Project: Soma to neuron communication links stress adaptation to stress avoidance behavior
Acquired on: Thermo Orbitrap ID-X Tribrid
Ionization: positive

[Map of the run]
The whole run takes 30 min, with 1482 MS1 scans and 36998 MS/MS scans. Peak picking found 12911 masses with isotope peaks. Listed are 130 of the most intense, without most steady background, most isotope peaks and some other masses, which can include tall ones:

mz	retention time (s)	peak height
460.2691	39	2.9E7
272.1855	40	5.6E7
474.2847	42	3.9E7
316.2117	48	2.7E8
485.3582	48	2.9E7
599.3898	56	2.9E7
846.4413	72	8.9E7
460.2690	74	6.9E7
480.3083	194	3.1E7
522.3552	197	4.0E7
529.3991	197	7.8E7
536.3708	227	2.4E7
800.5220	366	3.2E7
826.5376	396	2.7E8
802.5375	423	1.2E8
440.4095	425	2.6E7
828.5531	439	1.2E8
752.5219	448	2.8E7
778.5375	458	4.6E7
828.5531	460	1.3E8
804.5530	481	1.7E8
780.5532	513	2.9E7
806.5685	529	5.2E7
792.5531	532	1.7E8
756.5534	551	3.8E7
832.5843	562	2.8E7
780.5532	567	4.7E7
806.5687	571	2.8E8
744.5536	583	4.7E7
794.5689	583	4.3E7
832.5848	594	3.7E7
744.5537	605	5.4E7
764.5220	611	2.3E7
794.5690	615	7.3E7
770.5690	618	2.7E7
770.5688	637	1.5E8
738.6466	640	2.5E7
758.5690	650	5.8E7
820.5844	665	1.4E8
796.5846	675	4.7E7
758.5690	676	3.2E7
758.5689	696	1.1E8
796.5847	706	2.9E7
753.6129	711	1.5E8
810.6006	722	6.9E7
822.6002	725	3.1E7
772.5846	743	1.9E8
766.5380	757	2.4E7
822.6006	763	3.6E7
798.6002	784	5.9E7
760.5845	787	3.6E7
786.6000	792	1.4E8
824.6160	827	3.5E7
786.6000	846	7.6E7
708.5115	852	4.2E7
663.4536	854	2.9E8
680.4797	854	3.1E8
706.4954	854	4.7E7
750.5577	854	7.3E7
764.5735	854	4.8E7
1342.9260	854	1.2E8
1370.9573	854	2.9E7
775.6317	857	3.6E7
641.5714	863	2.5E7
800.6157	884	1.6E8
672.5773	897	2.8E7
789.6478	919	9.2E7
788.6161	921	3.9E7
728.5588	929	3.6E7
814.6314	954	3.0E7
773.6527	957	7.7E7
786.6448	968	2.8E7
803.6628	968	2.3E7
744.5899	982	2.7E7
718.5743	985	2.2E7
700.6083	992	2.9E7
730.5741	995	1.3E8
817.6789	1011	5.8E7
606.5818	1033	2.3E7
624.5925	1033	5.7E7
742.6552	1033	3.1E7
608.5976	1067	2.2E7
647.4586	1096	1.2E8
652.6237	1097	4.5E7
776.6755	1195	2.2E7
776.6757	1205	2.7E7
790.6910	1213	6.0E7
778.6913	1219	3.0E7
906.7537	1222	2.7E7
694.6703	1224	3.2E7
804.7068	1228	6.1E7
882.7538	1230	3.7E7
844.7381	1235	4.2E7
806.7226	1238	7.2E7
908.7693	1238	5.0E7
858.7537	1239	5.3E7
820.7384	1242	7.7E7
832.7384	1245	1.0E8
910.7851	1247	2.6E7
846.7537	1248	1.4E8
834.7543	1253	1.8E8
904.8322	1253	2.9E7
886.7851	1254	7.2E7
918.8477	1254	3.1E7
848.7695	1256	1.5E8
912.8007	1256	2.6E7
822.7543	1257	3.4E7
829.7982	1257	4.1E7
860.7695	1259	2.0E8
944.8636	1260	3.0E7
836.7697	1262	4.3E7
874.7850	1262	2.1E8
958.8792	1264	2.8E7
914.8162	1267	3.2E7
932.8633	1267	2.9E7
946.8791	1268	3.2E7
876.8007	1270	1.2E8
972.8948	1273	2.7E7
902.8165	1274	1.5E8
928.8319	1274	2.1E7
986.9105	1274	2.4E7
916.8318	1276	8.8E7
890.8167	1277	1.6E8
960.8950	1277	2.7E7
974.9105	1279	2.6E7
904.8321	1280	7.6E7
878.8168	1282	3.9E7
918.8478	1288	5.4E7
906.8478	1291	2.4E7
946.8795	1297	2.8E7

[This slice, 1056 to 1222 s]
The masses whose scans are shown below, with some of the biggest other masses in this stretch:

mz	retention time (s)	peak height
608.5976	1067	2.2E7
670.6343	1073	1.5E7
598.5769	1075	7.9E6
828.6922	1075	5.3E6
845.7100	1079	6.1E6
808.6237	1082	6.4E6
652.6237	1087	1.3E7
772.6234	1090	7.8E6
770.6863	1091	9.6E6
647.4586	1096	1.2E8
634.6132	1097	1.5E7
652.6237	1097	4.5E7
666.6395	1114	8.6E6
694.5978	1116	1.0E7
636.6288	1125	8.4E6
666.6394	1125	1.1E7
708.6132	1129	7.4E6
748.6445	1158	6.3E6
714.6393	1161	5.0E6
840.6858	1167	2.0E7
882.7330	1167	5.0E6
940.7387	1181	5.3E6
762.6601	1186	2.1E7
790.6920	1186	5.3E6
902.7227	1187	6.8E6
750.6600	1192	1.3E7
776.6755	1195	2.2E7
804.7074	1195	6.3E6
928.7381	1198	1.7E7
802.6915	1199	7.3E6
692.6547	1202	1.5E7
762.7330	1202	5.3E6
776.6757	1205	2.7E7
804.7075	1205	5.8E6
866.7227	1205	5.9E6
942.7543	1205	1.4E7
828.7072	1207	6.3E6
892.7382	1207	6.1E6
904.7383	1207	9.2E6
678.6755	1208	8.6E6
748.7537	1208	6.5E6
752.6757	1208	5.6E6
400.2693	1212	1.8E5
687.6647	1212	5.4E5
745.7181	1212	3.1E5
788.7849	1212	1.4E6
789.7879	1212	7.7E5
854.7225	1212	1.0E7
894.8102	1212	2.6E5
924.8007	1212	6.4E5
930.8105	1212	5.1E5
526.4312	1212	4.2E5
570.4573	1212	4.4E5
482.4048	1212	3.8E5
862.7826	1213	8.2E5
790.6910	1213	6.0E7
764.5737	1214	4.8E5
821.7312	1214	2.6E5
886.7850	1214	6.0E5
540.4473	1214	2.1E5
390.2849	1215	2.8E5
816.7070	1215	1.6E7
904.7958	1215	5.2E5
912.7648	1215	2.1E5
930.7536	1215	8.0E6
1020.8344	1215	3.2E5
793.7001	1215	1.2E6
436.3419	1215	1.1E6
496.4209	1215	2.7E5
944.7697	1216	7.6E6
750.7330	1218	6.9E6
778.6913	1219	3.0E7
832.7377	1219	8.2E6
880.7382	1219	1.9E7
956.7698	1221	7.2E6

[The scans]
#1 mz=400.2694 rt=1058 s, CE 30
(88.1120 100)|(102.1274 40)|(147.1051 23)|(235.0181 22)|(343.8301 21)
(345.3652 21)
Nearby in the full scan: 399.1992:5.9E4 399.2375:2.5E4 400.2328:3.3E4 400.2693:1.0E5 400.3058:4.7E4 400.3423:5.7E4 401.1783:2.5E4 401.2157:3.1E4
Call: By mass alone: 102.1274 C6H16N+, 88.1120 C5H14N+. Candidate ion formulas, none certain: C21H38NO6+, score 0.34. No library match. The spectrum may be mixed.

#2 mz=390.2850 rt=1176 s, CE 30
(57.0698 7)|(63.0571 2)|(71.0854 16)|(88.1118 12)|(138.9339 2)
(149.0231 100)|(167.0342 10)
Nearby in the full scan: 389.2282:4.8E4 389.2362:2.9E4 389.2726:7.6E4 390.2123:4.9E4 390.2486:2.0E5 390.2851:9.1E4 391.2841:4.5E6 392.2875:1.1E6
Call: Ion formula probably C20H40NO6+. Another ion of the same compound would help confirm this. Estimated probability 0.84. The spectrum may be mixed.
Fragment ions: 57.0698 C4H9+; 71.0854 C5H11+; 88.1118 C5H14N+; 149.0231 C8H5O3+; 167.0342 C8H7O4+

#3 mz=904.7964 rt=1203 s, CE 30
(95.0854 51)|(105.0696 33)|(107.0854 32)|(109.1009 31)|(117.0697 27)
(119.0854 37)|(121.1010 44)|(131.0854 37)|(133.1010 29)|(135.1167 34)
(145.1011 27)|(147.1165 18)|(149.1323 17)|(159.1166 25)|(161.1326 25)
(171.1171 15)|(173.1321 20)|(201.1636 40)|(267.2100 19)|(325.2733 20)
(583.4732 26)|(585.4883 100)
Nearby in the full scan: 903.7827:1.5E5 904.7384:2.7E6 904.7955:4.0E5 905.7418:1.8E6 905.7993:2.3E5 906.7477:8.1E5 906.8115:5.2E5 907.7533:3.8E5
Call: The ion is C56H106NO7+. Estimated probability 0.94. Class: Glycerolipids. This scan alone may not settle the call. The spectrum may be mixed.
Fragment ions: 95.0854 C7H11+; 105.0696 C8H9+; 107.0854 C8H11+; 109.1009 C8H13+; 117.0697 C9H9+; 119.0854 C9H11+; 121.1010 C9H13+; 131.0854 C10H11+; 133.1010 C10H13+; 135.1167 C10H15+; 145.1011 C11H13+; 147.1165 C11H15+; 149.1323 C11H17+; 159.1166 C12H15+; 161.1326 C12H17+; 171.1171 C13H15+; 173.1321 C13H17+; 201.1636 C15H21+; 267.2100 C20H27+; 325.2733 C20H37O3+

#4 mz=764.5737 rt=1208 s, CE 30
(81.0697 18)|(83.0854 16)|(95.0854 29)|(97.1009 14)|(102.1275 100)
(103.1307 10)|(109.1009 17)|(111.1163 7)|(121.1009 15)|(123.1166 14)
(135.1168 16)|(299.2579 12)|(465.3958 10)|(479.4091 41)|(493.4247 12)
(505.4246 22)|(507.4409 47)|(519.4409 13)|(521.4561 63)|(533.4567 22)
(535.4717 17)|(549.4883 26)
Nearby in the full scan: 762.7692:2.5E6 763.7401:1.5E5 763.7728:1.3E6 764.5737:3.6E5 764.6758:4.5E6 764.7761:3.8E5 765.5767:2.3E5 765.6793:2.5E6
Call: By mass alone: 135.1168 C10H15+, 123.1166 C9H15+, 121.1009 C9H13+, 111.1163 C8H15+, 109.1009 C8H13+, 102.1275 C6H16N+, 97.1009 C7H13+, 95.0854 C7H11+, 83.0854 C6H11+, 81.0697 C6H9+. No confident formula. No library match. The spectrum may be mixed.

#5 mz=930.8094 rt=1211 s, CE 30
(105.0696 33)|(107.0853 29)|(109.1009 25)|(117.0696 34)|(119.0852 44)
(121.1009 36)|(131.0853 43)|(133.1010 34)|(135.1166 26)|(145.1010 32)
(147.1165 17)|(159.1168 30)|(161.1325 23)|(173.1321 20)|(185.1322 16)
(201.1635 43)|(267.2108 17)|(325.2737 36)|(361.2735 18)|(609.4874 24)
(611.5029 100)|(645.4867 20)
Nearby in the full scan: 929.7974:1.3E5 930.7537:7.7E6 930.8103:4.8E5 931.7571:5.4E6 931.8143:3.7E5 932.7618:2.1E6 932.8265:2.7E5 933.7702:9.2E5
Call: By mass alone: 173.1321 C13H17+, 161.1325 C12H17+, 159.1168 C12H15+, 147.1165 C11H15+, 145.1010 C11H13+, 135.1166 C10H15+, 133.1010 C10H13+, 131.0853 C10H11+, 121.1009 C9H13+, 119.0852 C9H11+, 117.0696 C9H9+, 109.1009 C8H13+, 107.0853 C8H11+, 105.0696 C8H9+. No confident formula. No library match. The spectrum may be mixed.

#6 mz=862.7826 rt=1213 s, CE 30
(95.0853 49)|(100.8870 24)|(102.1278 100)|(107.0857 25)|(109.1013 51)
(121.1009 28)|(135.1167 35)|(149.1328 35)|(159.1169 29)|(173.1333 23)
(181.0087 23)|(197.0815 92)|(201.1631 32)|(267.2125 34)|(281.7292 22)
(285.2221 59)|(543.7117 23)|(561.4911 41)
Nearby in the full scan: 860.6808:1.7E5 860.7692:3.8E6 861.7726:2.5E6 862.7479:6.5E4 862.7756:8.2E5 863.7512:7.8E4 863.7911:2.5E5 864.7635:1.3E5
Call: Ion formula probably C54H104NO6+. Estimated probability 0.80. Class: Glycerolipids. This scan alone may not settle the call.
Fragment ions: 95.0853 C7H11+; 107.0857 C8H11+; 109.1013 C8H13+; 121.1009 C9H13+; 135.1167 C10H15+; 149.1328 C11H17+; 159.1169 C12H15+; 201.1631 C15H21+

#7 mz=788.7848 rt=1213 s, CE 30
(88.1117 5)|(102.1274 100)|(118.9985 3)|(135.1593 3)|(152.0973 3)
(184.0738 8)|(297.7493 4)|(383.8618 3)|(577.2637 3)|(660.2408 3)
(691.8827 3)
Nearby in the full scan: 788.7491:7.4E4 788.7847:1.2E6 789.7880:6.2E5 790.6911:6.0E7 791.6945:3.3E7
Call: By mass alone: 102.1274 C6H16N+, 88.1117 C5H14N+. No confident formula. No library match.

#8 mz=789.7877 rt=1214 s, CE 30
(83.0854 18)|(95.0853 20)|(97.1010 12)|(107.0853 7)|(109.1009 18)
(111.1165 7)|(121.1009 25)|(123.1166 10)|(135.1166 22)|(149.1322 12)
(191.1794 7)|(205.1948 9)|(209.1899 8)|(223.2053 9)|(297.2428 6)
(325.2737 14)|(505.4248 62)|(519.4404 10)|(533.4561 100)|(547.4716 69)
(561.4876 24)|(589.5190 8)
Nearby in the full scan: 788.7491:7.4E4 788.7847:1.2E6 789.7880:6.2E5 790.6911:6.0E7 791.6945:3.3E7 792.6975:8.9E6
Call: By mass alone: 149.1322 C11H17+, 135.1166 C10H15+, 123.1166 C9H15+, 121.1009 C9H13+, 111.1165 C8H15+, 109.1009 C8H13+, 107.0853 C8H11+, 97.1010 C7H13+, 95.0853 C7H11+, 83.0854 C6H11+. No confident formula. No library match.

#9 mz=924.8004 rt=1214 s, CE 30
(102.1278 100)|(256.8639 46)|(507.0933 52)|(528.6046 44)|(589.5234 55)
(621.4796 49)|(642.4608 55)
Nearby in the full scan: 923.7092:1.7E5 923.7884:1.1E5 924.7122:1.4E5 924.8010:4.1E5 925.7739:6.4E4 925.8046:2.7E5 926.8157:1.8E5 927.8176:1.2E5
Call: Ion formula probably C59H106NO6+.

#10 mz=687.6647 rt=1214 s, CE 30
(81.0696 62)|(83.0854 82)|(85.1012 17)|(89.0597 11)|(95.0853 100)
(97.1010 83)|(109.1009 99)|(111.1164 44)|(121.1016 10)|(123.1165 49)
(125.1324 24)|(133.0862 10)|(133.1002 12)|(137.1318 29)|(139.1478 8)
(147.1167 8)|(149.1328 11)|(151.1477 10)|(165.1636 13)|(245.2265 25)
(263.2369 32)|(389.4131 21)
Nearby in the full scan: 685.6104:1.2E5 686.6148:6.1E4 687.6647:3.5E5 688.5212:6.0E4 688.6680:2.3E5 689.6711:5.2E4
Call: Likely formula C46H86O3 ([M+H]+, ion C46H87O3+). Estimated probability 0.75.
Fragment ions: 81.0696 C6H9+; 83.0854 C6H11+; 85.1012 C6H13+; 95.0853 C7H11+; 97.1010 C7H13+; 109.1009 C8H13+; 111.1164 C8H15+; 121.1016 C9H13+; 123.1165 C9H15+; 125.1324 C9H17+; 133.1002 C10H13+; 137.1318 C10H17+; 139.1478 C10H19+; 147.1167 C11H15+; 149.1328 C11H17+; 151.1477 C11H19+; 165.1636 C12H21+; 245.2265 C18H29+; 263.2369 C18H31O+; 389.4131 C28H53+

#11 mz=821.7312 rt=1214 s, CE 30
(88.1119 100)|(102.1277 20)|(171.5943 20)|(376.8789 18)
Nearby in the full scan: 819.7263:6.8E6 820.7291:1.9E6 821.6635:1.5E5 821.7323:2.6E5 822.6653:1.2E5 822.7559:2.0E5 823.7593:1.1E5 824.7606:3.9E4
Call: Ion formula probably C50H97N2O6+. Another ion of the same compound would help confirm this. Estimated probability 0.53.
Fragment ions: 88.1119 C5H14N+; 102.1277 C6H16N+

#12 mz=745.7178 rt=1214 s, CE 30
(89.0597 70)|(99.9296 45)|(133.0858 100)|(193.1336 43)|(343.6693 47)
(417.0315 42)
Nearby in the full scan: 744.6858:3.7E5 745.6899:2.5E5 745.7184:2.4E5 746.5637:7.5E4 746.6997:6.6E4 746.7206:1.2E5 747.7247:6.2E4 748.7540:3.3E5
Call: Ion formula probably C48H93N2O3+. Another ion of the same compound would help confirm this. Estimated probability 0.63. The spectrum may be mixed.
Fragment ions: 193.1336 C11H17N2O+

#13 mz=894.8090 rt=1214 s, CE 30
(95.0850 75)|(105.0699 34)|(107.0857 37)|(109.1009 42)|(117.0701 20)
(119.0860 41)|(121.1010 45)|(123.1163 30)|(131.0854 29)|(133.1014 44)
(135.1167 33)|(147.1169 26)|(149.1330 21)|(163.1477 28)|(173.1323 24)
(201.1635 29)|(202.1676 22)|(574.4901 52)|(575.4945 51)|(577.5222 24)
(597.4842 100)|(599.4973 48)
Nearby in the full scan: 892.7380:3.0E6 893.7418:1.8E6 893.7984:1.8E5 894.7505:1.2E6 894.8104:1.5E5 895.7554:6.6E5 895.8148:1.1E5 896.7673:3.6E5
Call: Ion formula probably C55H108NO7+. Estimated probability 0.55. The spectrum may be mixed.
Fragment ions: 95.0850 C7H11+; 105.0699 C8H9+; 107.0857 C8H11+; 109.1009 C8H13+; 117.0701 C9H9+; 119.0860 C9H11+; 121.1010 C9H13+; 123.1163 C9H15+; 131.0854 C10H11+; 133.1014 C10H13+; 135.1167 C10H15+; 147.1169 C11H15+; 149.1330 C11H17+; 163.1477 C12H19+; 173.1323 C13H17+; 201.1635 C15H21+

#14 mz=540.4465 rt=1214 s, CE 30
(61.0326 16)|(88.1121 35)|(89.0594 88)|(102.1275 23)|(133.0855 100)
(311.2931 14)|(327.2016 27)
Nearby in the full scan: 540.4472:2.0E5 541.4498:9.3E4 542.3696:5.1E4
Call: The ion is C28H62NO8+. Estimated probability 0.98. Class: Organooxygen compounds.
Fragment ions: 327.2016 C14H31O8+

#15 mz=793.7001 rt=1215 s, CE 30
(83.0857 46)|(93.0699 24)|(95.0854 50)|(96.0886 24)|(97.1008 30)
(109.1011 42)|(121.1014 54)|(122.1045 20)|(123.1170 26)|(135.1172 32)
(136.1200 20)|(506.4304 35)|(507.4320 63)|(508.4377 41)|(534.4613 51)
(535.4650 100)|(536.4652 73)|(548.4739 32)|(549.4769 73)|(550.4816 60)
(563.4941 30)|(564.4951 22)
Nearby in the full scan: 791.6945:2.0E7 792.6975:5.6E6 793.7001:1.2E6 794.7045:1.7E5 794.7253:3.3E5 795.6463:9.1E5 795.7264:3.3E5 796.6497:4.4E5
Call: Ion formula probably C48H93N2O6+. Another ion of the same compound would help confirm this.

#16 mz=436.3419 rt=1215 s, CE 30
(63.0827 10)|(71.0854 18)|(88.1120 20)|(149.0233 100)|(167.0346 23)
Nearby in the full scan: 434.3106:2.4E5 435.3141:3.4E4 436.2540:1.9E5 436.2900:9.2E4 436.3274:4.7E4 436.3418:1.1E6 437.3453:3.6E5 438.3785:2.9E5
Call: The ion is C26H46NO4+. Estimated probability 1.00. Class: Benzene and substituted derivatives.
Fragment ions: 71.0854 C5H11+; 149.0233 C8H5O3+

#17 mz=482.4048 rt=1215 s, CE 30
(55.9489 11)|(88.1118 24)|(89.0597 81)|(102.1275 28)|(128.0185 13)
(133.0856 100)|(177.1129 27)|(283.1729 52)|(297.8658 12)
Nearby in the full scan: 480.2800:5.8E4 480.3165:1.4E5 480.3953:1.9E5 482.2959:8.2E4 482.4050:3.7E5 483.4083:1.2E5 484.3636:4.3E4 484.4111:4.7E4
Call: The ion is C25H56NO7+. Estimated probability 0.98. Class: Organooxygen compounds.

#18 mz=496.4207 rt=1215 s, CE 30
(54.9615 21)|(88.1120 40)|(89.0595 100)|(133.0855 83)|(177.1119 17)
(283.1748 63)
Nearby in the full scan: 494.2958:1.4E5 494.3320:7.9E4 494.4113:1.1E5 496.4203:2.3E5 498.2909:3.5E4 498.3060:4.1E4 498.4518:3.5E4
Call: The ion is C26H58NO7+. Estimated probability 0.92.
Fragment ions: 283.1748 C12H27O7+

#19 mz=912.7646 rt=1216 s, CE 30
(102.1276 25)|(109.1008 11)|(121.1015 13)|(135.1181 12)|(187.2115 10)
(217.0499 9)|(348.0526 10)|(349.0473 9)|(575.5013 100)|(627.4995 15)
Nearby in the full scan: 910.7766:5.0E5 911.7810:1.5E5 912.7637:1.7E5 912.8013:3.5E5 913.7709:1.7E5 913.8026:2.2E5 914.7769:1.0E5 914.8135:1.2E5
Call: Ion formula probably C55H103NNaO7+. Another ion of the same compound would help confirm this. Estimated probability 0.69. The spectrum may be mixed.
Fragment ions: 102.1276 C6H16N+; 109.1008 C8H13+; 121.1015 C9H13+; 217.0499 C12H9O4+

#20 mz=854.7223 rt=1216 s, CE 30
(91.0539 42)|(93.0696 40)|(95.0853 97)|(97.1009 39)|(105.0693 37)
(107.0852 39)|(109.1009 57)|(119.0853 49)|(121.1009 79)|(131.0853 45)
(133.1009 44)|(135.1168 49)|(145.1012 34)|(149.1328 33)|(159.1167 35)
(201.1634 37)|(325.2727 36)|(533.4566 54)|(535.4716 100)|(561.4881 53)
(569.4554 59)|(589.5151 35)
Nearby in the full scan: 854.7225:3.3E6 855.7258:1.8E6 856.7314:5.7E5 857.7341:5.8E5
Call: [M+NH4]+ of TG 51:6, C54H92O6 (rule-based lipid annotation). Only the total of carbons and double bonds is known.
Fragment ions: 91.0539 C7H7+; 93.0696 C7H9+; 95.0853 C7H11+; 97.1009 C7H13+; 105.0693 C8H9+; 107.0852 C8H11+; 109.1009 C8H13+; 119.0853 C9H11+; 121.1009 C9H13+; 131.0853 C10H11+; 133.1009 C10H13+; 135.1168 C10H15+; 145.1012 C11H13+; 149.1328 C11H17+; 159.1167 C12H15+; 201.1634 C15H21+; 325.2727 C20H37O3+; 533.4566 C34H61O4+; 535.4716 C34H63O4+; 561.4881 C36H65O4+; 569.4554 C37H61O4+

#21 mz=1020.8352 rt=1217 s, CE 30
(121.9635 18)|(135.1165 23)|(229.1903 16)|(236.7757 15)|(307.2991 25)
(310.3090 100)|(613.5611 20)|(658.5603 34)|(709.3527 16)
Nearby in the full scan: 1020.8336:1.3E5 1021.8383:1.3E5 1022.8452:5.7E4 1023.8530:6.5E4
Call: Likely formula C61H114NO8P ([M+H]+, ion C61H115NO8P+). Estimated probability 0.81. Class: Glycerophospholipids.
Fragment ions: 121.9635 CHNO4P+; 135.1165 C10H15+; 307.2991 C21H39O+; 310.3090 C20H40NO+
Candidates for C61H114NO8P [M+H]+, with the chance of each: CCCCC=CCCCCCCCCCCCCOCC(COP(=O)(O)OCCNC(=O)CCCCCCCCCCCCCCCCC)OC(=O)CCCCCCC=CCC=CCC=CCCCCC 0.14; CCC=CCC=CCC=CCCCCCCCC(=O)OC(COCCCCCCCCCCC=CCCCCCCCC)COP(=O)(O)OCCNC(=O)CCCCCCCCCCCCCCCCC 0.08; not listed 0.78

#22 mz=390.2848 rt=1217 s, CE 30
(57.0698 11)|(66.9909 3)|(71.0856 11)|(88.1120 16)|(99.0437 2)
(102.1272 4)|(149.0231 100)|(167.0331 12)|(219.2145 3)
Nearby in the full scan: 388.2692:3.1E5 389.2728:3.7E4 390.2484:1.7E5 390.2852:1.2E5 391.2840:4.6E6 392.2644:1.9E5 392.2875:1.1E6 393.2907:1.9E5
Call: Ion formula probably C20H40NO6+. Another ion of the same compound would help confirm this. Estimated probability 0.77. The spectrum may be mixed.
Fragment ions: 57.0698 C4H9+; 71.0856 C5H11+; 88.1120 C5H14N+; 149.0231 C8H5O3+; 167.0331 C8H7O4+

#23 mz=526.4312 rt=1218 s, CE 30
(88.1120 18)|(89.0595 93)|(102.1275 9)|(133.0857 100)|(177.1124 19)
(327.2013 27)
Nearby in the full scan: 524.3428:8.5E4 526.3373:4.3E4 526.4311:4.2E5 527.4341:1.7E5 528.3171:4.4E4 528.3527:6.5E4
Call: Likely formula C27H56O8 ([M+NH4]+, ion C27H60NO8+). Estimated probability 0.97. Class: Organooxygen compounds.
Fragment ions: 327.2013 C14H31O8+
Candidates for C27H56O8 [M+NH4]+, with the chance of each: CCCCCCCCCCCCCOCCOCCOCCOCCOCCOCCOCCO 0.19; CCCCCCCCCCCC(C)OCCOCCOCCOCCOCCOCCOCCO (in silico) 0.10; not listed 0.71

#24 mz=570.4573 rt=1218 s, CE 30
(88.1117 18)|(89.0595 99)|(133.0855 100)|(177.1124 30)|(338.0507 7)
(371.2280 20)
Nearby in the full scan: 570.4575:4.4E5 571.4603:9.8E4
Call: Likely formula C29H60O9 ([M+NH4]+, ion C29H64NO9+). Estimated probability 0.95. Class: Organooxygen compounds.
Fragment ions: 89.0595 C4H9O2+; 133.0855 C6H13O3+; 177.1124 C8H17O4+
Candidates for C29H60O9 [M+NH4]+, with the chance of each: CCCCCCCCCCCC(C)OCCOCCOCCOCCOCCOCCOCCOCCO 0.26; CCCCCCCCCCCCCOCCOCCOCCOCCOCCOCCOCCOCCO 0.14; CCCCCCCCCCC(CC)OCCOCCOCCOCCOCCOCCOCCOCCO (in silico) 0.04; CCCCCCC(CCCCCC)OCCOCCOCCOCCOCCOCCOCCOCCO (in silico) 0.03; not listed 0.53

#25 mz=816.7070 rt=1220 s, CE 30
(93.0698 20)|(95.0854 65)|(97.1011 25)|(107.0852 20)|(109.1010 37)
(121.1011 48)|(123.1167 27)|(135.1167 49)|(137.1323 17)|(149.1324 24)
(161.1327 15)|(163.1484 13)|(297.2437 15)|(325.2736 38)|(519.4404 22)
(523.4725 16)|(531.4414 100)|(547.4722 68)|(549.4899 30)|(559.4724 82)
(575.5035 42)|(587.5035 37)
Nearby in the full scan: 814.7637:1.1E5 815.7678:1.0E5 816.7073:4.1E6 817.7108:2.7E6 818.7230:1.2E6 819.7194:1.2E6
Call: [M+NH4]+ of TG 48:4, C51H90O6 (rule-based lipid annotation).
Fragment ions: 93.0698 C7H9+; 95.0854 C7H11+; 97.1011 C7H13+; 107.0852 C8H11+; 109.1010 C8H13+; 121.1011 C9H13+; 123.1167 C9H15+; 135.1167 C10H15+; 137.1323 C10H17+; 149.1324 C11H17+; 161.1327 C12H17+; 163.1484 C12H19+; 297.2437 C21H31N+•; 325.2736 C20H37O3+; 519.4404 C33H59O4+; 523.4725 C33H63O4+; 547.4722 C35H63O4+; 559.4724 C36H63O4+; 575.5035 C37H67O4+; 587.5035 C38H67O4+

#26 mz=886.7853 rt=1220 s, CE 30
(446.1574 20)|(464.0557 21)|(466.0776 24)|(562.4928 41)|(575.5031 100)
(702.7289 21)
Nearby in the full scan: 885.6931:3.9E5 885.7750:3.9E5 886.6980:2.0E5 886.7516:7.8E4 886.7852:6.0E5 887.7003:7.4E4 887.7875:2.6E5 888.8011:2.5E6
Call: Ion formula probably C56H104NO6+.

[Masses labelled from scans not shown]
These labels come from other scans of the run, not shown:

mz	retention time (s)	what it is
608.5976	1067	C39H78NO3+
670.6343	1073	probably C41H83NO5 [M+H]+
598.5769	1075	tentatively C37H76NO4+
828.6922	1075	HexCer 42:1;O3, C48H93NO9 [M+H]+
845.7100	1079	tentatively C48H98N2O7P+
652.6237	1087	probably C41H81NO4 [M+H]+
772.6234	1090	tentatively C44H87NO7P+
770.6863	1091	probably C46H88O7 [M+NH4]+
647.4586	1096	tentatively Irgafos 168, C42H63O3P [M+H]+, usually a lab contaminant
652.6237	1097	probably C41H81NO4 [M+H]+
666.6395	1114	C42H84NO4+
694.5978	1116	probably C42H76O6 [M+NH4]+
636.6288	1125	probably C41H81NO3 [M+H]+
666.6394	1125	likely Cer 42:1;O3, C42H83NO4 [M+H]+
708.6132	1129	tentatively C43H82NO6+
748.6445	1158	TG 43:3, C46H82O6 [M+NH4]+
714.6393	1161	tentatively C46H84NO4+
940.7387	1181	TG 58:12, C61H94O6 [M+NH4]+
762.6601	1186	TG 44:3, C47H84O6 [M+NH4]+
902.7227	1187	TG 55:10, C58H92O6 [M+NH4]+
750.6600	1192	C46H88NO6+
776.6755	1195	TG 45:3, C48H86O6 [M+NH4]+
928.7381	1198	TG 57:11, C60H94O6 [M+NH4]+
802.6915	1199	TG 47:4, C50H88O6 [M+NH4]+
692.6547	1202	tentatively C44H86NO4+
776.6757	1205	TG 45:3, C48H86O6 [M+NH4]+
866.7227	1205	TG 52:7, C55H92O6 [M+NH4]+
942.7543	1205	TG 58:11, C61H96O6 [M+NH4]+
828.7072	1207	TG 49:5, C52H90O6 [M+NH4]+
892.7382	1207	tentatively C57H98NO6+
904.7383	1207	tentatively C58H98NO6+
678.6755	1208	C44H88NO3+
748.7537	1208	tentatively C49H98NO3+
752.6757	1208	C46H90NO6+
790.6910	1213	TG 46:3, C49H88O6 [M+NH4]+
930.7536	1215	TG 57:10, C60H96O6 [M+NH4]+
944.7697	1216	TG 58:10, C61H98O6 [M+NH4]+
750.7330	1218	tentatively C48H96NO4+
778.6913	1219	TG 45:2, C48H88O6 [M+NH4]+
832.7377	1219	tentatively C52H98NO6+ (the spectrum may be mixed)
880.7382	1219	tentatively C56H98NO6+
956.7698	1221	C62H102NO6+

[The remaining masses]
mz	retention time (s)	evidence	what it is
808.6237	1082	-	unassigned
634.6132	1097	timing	probably [M+H-H2O]+ of the molecule that gives 652.6237 (C41H81NO4)
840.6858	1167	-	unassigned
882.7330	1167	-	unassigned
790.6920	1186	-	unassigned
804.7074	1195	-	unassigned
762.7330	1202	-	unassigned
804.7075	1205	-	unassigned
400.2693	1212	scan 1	unassigned
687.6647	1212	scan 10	probably C46H86O3 [M+H]+
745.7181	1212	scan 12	tentatively C48H93N2O3+ (the spectrum may be mixed)
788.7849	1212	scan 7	unassigned
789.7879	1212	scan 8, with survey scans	probably an isotope peak of 788.7849
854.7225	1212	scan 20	TG 51:6, C54H92O6 [M+NH4]+
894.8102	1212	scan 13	tentatively C55H108NO7+ (the spectrum may be mixed)
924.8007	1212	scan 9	tentatively C59H106NO6+
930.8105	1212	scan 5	unassigned
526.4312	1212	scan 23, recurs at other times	probably C27H56O8 [M+NH4]+ (perhaps background, or a peak's tail)
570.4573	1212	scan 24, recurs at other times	probably C29H60O9 [M+NH4]+ (perhaps background, or a peak's tail)
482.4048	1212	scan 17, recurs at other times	C25H56NO7+ (perhaps background, or a peak's tail)
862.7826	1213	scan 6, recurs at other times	tentatively C54H104NO6+ (perhaps background, or a peak's tail)
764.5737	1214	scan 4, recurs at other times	unassigned (perhaps background, or a peak's tail)
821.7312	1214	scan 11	tentatively C50H97N2O6+
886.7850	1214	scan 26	tentatively C56H104NO6+
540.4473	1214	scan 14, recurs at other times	C28H62NO8+ (perhaps background, or a peak's tail)
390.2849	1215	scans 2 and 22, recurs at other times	tentatively C20H40NO6+ (the spectrum may be mixed) (perhaps background, or a peak's tail)
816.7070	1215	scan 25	TG 48:4, C51H90O6 [M+NH4]+
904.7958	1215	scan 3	probably C56H106NO7+ (the spectrum may be mixed)
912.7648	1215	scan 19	tentatively C55H103NNaO7+ (the spectrum may be mixed)
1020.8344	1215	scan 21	probably C61H114NO8P [M+H]+
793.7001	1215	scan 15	tentatively C48H93N2O6+
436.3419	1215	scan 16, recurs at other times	C26H46NO4+ (perhaps background, or a peak's tail)
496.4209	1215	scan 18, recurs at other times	C26H58NO7+ (perhaps background, or a peak's tail)

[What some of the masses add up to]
- At 1097 s, 2 masses probably come from one molecule, C41H81NO4: 652.6237 [M+H]+ and 634.6132 [M+H-H2O]+.